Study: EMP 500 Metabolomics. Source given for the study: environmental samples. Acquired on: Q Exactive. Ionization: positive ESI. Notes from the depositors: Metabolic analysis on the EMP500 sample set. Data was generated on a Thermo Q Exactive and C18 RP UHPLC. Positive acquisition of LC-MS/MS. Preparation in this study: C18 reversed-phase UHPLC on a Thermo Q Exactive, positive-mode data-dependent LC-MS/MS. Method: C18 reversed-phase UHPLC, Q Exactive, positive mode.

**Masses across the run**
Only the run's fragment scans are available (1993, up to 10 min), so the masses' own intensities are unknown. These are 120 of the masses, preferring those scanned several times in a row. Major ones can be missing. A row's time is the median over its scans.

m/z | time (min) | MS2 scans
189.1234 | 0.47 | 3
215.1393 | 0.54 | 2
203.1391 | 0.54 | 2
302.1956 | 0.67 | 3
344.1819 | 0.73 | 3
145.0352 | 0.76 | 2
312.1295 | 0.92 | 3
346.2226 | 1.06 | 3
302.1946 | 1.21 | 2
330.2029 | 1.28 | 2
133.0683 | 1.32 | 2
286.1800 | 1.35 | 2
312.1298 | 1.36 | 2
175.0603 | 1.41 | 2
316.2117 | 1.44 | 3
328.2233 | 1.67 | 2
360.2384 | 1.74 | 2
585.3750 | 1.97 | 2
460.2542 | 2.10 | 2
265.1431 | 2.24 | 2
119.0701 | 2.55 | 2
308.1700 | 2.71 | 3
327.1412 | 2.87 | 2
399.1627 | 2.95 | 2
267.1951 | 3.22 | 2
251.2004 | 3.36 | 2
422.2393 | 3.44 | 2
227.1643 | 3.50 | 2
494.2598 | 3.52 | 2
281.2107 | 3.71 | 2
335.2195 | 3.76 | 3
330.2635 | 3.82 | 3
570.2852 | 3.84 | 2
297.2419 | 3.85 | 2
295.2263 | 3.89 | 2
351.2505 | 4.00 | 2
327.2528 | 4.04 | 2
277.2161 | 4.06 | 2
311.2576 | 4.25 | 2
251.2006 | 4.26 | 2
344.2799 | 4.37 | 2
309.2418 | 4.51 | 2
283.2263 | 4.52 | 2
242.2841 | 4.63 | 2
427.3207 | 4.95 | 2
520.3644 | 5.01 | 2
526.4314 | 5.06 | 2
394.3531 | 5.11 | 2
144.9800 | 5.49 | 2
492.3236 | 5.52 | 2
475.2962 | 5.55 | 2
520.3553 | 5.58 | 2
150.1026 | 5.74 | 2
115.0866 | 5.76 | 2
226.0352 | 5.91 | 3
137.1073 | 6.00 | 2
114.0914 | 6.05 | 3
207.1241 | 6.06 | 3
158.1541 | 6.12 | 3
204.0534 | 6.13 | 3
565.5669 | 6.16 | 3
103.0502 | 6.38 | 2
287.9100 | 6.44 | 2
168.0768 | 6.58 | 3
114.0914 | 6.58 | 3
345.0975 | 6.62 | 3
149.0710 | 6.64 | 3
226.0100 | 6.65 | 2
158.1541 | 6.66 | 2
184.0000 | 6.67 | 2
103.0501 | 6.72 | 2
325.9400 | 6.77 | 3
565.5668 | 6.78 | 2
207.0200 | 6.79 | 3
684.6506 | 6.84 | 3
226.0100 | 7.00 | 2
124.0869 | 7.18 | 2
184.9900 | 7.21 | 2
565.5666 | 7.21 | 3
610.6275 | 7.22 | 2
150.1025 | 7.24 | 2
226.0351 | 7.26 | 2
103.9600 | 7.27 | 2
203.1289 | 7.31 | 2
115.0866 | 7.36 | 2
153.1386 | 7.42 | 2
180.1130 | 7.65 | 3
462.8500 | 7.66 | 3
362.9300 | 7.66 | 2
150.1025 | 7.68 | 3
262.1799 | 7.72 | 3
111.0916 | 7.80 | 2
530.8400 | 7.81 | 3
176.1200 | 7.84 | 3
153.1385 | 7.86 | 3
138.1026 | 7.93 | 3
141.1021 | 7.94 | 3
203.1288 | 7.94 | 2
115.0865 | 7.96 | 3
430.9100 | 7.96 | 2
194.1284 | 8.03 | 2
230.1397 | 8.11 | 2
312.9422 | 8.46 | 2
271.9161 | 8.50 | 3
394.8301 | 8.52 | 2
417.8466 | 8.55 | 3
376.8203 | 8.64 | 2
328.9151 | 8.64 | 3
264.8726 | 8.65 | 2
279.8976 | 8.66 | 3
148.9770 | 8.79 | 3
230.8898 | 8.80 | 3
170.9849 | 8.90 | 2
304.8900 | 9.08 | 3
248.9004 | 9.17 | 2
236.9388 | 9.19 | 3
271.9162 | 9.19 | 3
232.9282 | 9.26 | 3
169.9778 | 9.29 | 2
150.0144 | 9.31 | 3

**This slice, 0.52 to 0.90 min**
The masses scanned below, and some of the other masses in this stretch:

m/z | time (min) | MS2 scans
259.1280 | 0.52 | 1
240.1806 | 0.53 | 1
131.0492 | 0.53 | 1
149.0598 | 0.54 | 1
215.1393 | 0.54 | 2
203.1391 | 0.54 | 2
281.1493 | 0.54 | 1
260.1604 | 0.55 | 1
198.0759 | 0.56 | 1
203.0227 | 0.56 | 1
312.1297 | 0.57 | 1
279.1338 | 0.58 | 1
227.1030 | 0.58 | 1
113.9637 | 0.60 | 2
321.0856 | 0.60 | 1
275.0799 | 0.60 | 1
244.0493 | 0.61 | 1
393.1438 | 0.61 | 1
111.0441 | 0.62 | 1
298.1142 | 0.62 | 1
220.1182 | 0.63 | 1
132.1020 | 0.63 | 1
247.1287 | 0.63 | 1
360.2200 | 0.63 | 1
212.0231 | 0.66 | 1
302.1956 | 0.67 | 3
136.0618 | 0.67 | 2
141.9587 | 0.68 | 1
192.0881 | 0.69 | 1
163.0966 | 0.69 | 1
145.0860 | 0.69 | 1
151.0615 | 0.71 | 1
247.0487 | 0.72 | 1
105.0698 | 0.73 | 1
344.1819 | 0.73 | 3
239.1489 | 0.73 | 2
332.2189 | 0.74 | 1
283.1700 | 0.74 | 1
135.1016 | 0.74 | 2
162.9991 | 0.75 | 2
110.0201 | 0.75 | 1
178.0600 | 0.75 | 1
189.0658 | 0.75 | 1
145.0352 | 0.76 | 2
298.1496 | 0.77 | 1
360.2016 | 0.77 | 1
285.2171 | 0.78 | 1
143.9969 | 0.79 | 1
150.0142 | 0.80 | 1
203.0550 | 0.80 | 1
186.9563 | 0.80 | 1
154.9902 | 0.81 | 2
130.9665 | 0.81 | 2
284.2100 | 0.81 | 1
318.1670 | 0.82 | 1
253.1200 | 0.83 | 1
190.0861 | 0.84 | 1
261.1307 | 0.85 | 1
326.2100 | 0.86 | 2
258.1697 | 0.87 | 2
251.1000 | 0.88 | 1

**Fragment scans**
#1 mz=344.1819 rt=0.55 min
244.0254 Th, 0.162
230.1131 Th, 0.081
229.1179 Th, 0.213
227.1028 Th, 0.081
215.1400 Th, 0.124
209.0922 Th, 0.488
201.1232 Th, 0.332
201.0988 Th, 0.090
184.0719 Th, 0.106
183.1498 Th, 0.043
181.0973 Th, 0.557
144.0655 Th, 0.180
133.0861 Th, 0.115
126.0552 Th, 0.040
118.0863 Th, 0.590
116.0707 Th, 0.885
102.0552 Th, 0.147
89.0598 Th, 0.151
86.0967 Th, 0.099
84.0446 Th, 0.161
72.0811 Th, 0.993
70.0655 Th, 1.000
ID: [M+H]+ of C15H25N3O6; a weak lead is Glu-Val-Pro, CC(C)C(NC(=O)C(N)CCC(=O)O)C(=O)N1CCCC1C(=O)O or something close to it. (p = 0.56).
Assigned peaks: 70.0655 = C4H8N+ | 72.0811 = C4H10N+ | 84.0446 = C4H6NO+ | 86.0967 = C5H12N+ | 89.0598 = C4H9O2+ | 102.0552 = C4H8NO2+ | 116.0707 = C5H10NO2+ | 118.0863 = C5H12NO2+ | 133.0861 = C6H13O3+ | 144.0655 = C6H10NO3+ | 181.0973 = C9H13N2O2+ | 183.1498 = C10H19N2O+ | 184.0719 = C7H10N3O3+ | 201.1232 = C9H17N2O3+ | 209.0922 = C10H13N2O3+ | 215.1400 = C10H19N2O3+ | 227.1028 = C10H15N2O4+ | 229.1179 = C10H17N2O4+ | 230.1131 = C9H16N3O4+

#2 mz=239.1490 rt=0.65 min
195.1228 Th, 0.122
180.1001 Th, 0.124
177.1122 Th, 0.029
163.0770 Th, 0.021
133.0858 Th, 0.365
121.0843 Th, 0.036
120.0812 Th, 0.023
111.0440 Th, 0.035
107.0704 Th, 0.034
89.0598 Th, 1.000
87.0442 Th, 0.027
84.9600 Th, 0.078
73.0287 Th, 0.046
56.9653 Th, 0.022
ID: [M+H]+ of C10H22O6, probably pentaethylene glycol, OCCOCCOCCOCCOCCO. (p = 0.85).
Assigned peaks: 73.0287 = C3H5O2+ | 89.0598 = C4H9O2+ | 133.0858 = C6H13O3+ | 195.1228 = C8H19O5+ (loss of C2H4O)
Possible structures for C10H22O6 [M+H]+ (probability): pentaethylene glycol, OCCOCCOCCOCCOCCO (85%) | something else (15%)

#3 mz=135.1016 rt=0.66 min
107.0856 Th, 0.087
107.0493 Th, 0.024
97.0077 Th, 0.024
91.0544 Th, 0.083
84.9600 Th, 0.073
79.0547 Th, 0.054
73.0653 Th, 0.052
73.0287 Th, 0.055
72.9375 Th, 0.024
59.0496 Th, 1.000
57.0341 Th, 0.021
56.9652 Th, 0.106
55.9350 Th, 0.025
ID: Likely formula C6H14O3 ([M+H]+, ion C6H15O3+). (p = 0.98).
Assigned peaks: 59.0496 = C3H7O+ (loss of C3H8O2) | 73.0287 = C3H5O2+ | 73.0653 = C4H9O+ (loss of C2H6O2)
Possible structures for C6H14O3 [M+H]+ (probability): Diglyme, COCCOCCOC (4%) | poly(propylene glycol) macromolecule, CC(O)COC(C)CO (3%) | 1,1'-oxydi-2-propanol, CC(O)COCC(C)O (3%) | something else (90%)

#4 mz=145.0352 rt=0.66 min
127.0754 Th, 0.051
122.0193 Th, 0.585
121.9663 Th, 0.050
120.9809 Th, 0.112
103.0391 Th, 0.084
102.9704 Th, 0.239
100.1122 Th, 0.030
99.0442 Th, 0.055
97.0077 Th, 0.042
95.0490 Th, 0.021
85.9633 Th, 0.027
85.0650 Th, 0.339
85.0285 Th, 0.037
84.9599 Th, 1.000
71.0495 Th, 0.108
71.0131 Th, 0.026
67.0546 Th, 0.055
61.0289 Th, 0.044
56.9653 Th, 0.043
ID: By mass alone: 103.0391 C4H7O3+, 99.0442 C5H7O2+.

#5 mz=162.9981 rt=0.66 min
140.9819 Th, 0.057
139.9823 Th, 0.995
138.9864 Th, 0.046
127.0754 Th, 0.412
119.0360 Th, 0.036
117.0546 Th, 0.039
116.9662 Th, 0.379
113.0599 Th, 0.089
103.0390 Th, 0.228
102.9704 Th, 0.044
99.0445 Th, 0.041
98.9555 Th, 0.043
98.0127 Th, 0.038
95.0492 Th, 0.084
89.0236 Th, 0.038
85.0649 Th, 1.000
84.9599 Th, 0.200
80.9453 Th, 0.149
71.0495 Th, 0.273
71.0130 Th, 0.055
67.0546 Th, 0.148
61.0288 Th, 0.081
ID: Likely inorganic or metal-containing ion. This scan alone may not settle the call. (p = 0.78)

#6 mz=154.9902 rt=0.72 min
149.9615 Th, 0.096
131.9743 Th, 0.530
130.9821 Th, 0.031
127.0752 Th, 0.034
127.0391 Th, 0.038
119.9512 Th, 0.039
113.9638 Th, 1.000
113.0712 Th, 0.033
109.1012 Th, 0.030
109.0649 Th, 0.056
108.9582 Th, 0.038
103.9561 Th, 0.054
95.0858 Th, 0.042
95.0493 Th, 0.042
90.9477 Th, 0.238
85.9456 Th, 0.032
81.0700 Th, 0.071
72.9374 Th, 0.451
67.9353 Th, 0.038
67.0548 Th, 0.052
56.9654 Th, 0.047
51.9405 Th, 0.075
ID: Likely inorganic or metal-containing ion. (p = 0.80)

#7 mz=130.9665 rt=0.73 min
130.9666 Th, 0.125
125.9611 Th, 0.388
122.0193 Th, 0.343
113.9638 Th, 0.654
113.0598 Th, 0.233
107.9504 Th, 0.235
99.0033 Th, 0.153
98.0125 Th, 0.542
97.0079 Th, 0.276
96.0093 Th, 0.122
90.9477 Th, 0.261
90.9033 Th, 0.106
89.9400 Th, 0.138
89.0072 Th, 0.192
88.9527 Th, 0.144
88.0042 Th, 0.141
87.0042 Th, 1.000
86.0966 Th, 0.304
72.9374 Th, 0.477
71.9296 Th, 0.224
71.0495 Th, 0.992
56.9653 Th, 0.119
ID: Likely iron adduct ion: FeC2H5NO2+. This scan alone may not settle the call. (p = 0.95)

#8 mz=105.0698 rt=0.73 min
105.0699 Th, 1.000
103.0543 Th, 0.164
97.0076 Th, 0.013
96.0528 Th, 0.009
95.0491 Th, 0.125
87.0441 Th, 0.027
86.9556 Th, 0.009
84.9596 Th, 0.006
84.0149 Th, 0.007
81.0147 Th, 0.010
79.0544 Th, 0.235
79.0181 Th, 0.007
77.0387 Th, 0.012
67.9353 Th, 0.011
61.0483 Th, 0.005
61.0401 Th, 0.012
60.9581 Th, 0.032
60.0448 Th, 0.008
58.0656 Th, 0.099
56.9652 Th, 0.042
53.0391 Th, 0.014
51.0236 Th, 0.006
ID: The ion is C8H9+.

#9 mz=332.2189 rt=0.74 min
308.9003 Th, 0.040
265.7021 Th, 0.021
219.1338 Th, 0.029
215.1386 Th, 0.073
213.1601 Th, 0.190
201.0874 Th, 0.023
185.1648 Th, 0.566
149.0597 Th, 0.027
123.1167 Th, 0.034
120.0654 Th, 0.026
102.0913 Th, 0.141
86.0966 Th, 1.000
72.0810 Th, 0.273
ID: Likely formula C15H29N3O5 ([M+H]+, ion C15H30N3O5+). (p = 0.96).
Assigned peaks: 72.0810 = C4H10N+ | 86.0966 = C5H12N+ | 102.0913 = C5H12NO+ | 185.1648 = C10H21N2O+ | 213.1601 = C11H21N2O2+ | 215.1386 = C10H19N2O3+
Possible structures for C15H29N3O5 [M+H]+ (probability): Leu-Val-Thr, CC(C)CC(N)C(=O)NC(C(=O)NC(C(=O)O)C(C)O)C(C)C (9%) | Val-Leu-Thr, CC(C)CC(NC(=O)C(N)C(C)C)C(=O)NC(C(=O)O)C(C)O (5%) | Ile-Val-Thr, CCC(C)C(N)C(=O)NC(C(=O)NC(C(=O)O)C(C)O)C(C)C (4%) | something else (82%)

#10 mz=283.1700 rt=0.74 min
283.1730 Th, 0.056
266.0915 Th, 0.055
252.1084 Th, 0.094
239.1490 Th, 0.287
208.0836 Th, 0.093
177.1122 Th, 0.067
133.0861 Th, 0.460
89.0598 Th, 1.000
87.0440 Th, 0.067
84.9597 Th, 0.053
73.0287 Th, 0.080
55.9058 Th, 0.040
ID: By mass alone: 133.0861 C6H13O3+, 89.0598 C4H9O2+, 87.0440 C4H7O2+, 73.0287 C3H5O2+. Commonly read as 133.0861 (polyethylene glycol unit), 89.0598 (polyethylene glycol unit), though other structures fit.

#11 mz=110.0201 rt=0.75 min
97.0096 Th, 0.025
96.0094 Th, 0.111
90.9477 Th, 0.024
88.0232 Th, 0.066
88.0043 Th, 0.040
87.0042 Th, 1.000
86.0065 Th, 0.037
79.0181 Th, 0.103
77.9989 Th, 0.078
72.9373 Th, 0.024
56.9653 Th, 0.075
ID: Likely inorganic or metal-containing ion. This scan alone may not settle the call. (p = 0.89)

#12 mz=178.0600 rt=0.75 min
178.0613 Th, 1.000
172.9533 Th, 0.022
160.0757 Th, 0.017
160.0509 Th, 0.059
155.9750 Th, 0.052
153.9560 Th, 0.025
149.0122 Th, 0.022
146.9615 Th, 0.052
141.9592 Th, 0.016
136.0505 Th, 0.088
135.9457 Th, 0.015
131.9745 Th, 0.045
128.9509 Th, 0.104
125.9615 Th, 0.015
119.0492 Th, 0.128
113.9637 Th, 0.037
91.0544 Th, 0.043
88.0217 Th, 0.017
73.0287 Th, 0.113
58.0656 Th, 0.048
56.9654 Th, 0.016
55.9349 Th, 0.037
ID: Tentative composition C8H8N3O2+. This spectrum alone may not be enough to confirm it.

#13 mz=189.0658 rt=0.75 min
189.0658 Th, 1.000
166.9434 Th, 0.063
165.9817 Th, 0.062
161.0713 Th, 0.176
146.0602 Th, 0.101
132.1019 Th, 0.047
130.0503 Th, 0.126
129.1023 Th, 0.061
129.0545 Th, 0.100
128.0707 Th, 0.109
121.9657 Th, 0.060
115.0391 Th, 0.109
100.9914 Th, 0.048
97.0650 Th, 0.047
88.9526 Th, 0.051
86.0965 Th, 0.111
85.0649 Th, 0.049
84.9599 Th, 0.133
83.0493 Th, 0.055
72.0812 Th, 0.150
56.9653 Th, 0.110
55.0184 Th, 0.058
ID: Neutral losses: CO to 161.0713, HNCO to 146.0602. By mass alone: 97.0650 C6H9O+, 83.0493 C5H7O+, 55.0184 C3H3O+.

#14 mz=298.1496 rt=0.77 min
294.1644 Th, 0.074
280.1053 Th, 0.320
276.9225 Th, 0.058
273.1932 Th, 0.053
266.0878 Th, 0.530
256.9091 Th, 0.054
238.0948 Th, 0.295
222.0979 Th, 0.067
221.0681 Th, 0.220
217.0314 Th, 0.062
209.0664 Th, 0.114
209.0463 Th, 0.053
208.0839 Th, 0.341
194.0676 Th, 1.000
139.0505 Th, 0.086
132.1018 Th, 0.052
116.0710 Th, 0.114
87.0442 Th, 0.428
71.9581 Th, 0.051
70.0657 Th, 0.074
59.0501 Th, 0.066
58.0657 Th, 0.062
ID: By mass alone: 139.0505 C6H7N2O2+, 116.0710 C5H10NO2+, 87.0442 C4H7O2+, 70.0657 C4H8N+, 59.0501 C3H7O+, 58.0657 C3H8N+.

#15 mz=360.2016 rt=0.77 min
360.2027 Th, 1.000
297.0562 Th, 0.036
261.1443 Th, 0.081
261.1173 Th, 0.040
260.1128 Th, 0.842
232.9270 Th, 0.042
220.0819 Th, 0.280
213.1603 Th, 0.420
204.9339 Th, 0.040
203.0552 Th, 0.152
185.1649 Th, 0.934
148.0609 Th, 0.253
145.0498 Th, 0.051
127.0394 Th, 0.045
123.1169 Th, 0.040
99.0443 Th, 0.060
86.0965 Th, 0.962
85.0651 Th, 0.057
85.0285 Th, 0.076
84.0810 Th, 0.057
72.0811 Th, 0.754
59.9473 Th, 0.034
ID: Likely formula C17H29NO7 ([M+H]+, ion C17H30NO7+). This scan alone may not settle the call. (p = 0.84).
Assigned peaks: 72.0811 = C4H10N+ | 84.0810 = C5H10N+ | 85.0285 = C4H5O2+ | 85.0651 = C5H9O+ | 86.0965 = C5H12N+ | 99.0443 = C5H7O2+ | 123.1169 = C9H15+ | 127.0394 = C6H7O3+ | 145.0498 = C6H9O4+ | 148.0609 = C5H10NO4+ | 203.0552 = C8H11O6+ | 220.0819 = C8H14NO6+ | 260.1128 = C11H18NO6+ | 360.2027 = precursor
Possible structures for C17H29NO7 [M+H]+ (probability): CC1(C)CC(OC(=O)CC(CC(=O)O)C(=O)O)CC(C)(C)N1CCO (in silico) (11%) | something else (89%)

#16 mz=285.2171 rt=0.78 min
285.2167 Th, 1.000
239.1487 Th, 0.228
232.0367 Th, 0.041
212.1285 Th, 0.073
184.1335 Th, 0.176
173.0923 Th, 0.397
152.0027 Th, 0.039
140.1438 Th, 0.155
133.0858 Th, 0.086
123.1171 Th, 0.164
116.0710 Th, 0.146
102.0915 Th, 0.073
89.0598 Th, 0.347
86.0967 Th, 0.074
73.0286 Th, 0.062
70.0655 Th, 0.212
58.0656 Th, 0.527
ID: Likely formula C15H28N2O3 ([M+H]+, ion C15H29N2O3+). (p = 0.74).
Assigned peaks: 58.0656 = C3H8N+ | 70.0655 = C4H8N+ | 73.0286 = C3H5O2+ | 86.0967 = C5H12N+ | 102.0915 = C5H12NO+ | 116.0710 = C5H10NO2+ | 123.1171 = C9H15+ | 140.1438 = C9H18N+ | 173.0923 = C7H13N2O3+ | 184.1335 = C10H18NO2+ | 212.1285 = C11H18NO3+ (loss of C4H11N) | 285.2167 = precursor

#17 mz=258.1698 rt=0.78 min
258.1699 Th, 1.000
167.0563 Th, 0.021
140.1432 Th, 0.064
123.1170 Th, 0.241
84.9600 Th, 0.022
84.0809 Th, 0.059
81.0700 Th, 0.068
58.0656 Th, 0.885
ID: Likely formula C13H23NO4 ([M+H]+, ion C13H24NO4+). (p = 0.99).
Assigned peaks: 58.0656 = C3H8N+ | 81.0700 = C6H9+ | 84.0809 = C5H10N+ | 123.1170 = C9H15+ | 140.1432 = C9H18N+ | 258.1699 = precursor
Possible structures for C13H23NO4 [M+H]+ (probability): 4-oxo-4-(2,2,6,6-tetramethylpiperidin-4-yl)oxybutanoic acid, CC1(C)CC(OC(=O)CCC(=O)O)CC(C)(C)N1 (39%) | COC(=O)CC(=O)OC1CC(C)(C)NC(C)(C)C1 (7%) | something else (54%)

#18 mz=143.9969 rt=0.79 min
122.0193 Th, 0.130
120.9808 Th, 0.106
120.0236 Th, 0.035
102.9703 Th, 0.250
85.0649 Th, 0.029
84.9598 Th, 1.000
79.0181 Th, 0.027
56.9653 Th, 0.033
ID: Likely inorganic or metal-containing ion. (p = 0.80)

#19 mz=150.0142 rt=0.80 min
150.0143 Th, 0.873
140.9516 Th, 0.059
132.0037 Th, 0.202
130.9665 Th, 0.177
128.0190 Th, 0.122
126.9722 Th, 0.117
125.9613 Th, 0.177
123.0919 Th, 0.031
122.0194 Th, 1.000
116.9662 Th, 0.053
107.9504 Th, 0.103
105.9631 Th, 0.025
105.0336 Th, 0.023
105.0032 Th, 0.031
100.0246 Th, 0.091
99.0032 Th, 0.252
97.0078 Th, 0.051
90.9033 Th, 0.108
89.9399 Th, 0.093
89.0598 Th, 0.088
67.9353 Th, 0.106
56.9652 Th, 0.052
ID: Likely inorganic or metal-containing ion. This scan alone may not settle the call. (p = 0.78)

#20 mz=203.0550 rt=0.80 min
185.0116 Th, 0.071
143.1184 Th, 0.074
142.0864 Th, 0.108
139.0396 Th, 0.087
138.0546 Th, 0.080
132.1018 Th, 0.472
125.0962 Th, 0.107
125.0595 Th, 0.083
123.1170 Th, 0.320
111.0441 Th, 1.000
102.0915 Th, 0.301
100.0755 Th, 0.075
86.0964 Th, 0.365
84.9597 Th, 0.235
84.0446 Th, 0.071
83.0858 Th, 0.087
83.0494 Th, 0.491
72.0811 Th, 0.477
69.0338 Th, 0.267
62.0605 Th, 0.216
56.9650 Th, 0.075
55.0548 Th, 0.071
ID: By mass alone: 139.0396 C7H7O3+, 84.0446 C4H6NO+, 83.0494 C5H7O+, 69.0338 C4H5O+, 55.0548 C4H7+.

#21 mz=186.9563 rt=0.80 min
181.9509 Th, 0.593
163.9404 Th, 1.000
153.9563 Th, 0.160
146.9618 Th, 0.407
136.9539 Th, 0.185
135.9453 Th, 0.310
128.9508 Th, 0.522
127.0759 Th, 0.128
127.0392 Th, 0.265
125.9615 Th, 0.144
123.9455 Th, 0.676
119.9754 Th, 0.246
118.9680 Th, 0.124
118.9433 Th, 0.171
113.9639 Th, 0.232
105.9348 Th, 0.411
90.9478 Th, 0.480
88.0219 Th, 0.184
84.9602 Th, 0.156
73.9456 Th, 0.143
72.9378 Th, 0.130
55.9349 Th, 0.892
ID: Likely inorganic or metal-containing ion. (p = 0.80)

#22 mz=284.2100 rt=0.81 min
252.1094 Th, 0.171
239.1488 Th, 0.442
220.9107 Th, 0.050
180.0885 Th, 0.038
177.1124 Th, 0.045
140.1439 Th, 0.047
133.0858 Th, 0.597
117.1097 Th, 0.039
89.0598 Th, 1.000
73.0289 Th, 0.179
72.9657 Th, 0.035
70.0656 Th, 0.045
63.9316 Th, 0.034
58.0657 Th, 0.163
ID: By mass alone: 73.0289 C3H5O2+, 58.0657 C3H8N+.

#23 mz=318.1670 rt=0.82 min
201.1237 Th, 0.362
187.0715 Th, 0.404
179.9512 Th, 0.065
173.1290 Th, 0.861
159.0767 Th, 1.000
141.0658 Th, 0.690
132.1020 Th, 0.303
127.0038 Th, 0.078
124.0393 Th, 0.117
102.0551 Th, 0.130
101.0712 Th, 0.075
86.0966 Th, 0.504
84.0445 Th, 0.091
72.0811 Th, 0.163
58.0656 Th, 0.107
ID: Likely formula C13H23N3O6 ([M+H]+, ion C13H24N3O6+). (p = 0.98).
Assigned peaks: 58.0656 = C3H8N+ | 72.0811 = C4H10N+ | 84.0445 = C4H6NO+ | 86.0966 = C5H12N+ | 101.0712 = C4H9N2O+ | 102.0551 = C4H8NO2+ | 124.0393 = C6H6NO2+ | 132.1020 = C6H14NO2+ | 141.0658 = C6H9N2O2+ | 159.0767 = C6H11N2O3+ | 173.1290 = C8H17N2O2+ | 187.0715 = C7H11N2O4+ | 201.1237 = C9H17N2O3+

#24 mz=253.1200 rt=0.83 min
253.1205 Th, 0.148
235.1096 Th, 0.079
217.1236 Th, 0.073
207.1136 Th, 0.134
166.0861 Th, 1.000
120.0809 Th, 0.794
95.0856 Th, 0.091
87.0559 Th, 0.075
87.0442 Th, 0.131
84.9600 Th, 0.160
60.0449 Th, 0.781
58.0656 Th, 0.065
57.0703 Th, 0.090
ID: Ser-phe, NC(CO)C(=O)NC(Cc1ccccc1)C(=O)O or a close isomer (C12H16N2O4, [M+H]+). (p = 0.92). Likely class: Carboxylic acids and derivatives.
Assigned peaks: 57.0703 = C4H9+ | 58.0656 = C3H8N+ | 60.0449 = C2H6NO+ | 87.0442 = C4H7O2+ | 87.0559 = C3H7N2O+ | 95.0856 = C7H11+ | 120.0809 = C8H10N+ | 166.0861 = C9H12NO2+ (loss of C3H5NO2) | 207.1136 = C11H15N2O2+ (loss of CH2O2) | 253.1205 = precursor

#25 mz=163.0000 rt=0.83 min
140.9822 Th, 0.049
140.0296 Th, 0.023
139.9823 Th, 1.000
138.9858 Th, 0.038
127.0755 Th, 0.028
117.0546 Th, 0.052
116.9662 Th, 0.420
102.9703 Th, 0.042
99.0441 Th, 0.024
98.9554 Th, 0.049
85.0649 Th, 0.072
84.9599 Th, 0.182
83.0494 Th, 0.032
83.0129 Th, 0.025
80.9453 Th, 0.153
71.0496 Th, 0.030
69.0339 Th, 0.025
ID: Likely inorganic or metal-containing ion. (p = 0.80)

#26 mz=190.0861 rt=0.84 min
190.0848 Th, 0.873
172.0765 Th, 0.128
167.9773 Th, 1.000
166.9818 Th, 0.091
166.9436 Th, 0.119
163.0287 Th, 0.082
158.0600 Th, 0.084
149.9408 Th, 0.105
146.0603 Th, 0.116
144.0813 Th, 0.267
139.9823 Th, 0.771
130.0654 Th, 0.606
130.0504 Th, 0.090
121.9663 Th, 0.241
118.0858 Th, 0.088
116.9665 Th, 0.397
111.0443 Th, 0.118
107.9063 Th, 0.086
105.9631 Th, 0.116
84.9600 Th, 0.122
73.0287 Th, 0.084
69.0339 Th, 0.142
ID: Neutral losses: H2O to 172.0765, CH2O2 to 144.0813, C2H4O2 to 130.0654. By mass alone: 144.0813 C10H10N+, 130.0654 C9H8N+, 111.0443 C6H7O2+, 73.0287 C3H5O2+, 69.0339 C4H5O+. Commonly read as 130.0654 (indole methylene), though other structures fit.

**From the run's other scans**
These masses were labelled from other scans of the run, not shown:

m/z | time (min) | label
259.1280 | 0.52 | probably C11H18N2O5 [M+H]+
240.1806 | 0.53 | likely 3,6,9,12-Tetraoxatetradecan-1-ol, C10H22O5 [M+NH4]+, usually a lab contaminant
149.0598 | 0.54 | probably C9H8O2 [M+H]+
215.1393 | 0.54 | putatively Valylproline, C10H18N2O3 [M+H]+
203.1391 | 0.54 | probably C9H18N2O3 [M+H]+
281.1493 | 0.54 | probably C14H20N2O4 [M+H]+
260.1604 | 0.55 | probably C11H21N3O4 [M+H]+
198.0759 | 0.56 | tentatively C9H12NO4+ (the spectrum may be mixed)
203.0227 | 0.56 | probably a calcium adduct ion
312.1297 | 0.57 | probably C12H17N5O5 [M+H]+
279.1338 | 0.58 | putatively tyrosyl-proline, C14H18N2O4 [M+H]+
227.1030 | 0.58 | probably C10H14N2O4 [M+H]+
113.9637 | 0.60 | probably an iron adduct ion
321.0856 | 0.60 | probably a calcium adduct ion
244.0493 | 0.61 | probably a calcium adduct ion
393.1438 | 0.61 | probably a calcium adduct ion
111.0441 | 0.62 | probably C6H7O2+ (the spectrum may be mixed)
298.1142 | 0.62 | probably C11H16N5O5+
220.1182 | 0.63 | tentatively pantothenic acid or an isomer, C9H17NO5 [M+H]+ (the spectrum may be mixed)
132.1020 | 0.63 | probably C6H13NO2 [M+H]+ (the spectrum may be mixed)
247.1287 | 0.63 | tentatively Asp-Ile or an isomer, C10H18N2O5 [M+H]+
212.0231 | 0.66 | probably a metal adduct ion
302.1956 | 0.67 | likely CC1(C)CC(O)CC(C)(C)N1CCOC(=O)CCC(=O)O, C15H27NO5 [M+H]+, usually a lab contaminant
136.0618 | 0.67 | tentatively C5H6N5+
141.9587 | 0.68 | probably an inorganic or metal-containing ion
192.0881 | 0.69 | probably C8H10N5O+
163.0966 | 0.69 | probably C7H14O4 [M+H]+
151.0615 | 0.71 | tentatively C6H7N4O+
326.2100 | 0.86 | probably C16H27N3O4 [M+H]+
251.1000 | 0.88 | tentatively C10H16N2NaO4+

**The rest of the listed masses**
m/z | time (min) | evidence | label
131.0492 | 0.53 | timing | probably [M+H-H2O]+ of the molecule that gives 149.0598 (C9H8O2)
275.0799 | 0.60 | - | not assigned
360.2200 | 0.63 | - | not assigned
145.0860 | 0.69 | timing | probably [M+H-H2O]+ of the molecule that gives 163.0966 (C7H14O4)
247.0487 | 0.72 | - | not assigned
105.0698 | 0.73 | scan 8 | probably C8H9+
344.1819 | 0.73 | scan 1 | tentatively Glu-Val-Pro or an isomer, C15H25N3O6 [M+H]+
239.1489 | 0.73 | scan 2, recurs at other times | likely pentaethylene glycol, C10H22O6 [M+H]+, usually a lab contaminant (perhaps background, or a peak's tail)
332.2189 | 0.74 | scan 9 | probably C15H29N3O5 [M+H]+
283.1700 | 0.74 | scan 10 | not assigned
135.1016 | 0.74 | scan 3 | probably C6H14O3 [M+H]+
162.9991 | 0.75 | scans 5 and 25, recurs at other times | probably an inorganic or metal-containing ion (perhaps background, or a peak's tail)
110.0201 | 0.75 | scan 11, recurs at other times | probably an inorganic or metal-containing ion (perhaps background, or a peak's tail)
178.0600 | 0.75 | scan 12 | tentatively C8H8N3O2+
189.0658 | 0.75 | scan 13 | not assigned
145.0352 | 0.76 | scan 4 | not assigned
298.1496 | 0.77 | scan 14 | not assigned
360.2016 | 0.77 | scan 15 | probably C17H29NO7 [M+H]+
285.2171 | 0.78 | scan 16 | probably C15H28N2O3 [M+H]+
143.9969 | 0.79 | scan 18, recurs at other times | probably an inorganic or metal-containing ion (perhaps background, or a peak's tail)
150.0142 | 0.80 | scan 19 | probably an inorganic or metal-containing ion
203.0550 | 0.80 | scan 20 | not assigned
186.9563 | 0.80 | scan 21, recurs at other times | probably an inorganic or metal-containing ion (perhaps background, or a peak's tail)
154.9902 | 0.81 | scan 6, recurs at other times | probably an inorganic or metal-containing ion (perhaps background, or a peak's tail)
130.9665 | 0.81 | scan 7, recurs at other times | probably an iron adduct ion (perhaps background, or a peak's tail)
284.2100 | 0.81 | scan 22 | not assigned
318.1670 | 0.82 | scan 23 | probably C13H23N3O6 [M+H]+
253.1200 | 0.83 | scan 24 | Ser-phe or an isomer, C12H16N2O4 [M+H]+
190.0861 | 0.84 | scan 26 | not assigned
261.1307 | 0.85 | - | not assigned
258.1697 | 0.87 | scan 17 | probably C13H23NO4 [M+H]+

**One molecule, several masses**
- At 0.54 min, 2 masses probably come from one molecule, C9H8O2: 149.0598 [M+H]+ and 131.0492 [M+H-H2O]+.
- At 0.69 min, 2 masses probably come from one molecule, C7H14O4: 163.0966 [M+H]+ and 145.0860 [M+H-H2O]+.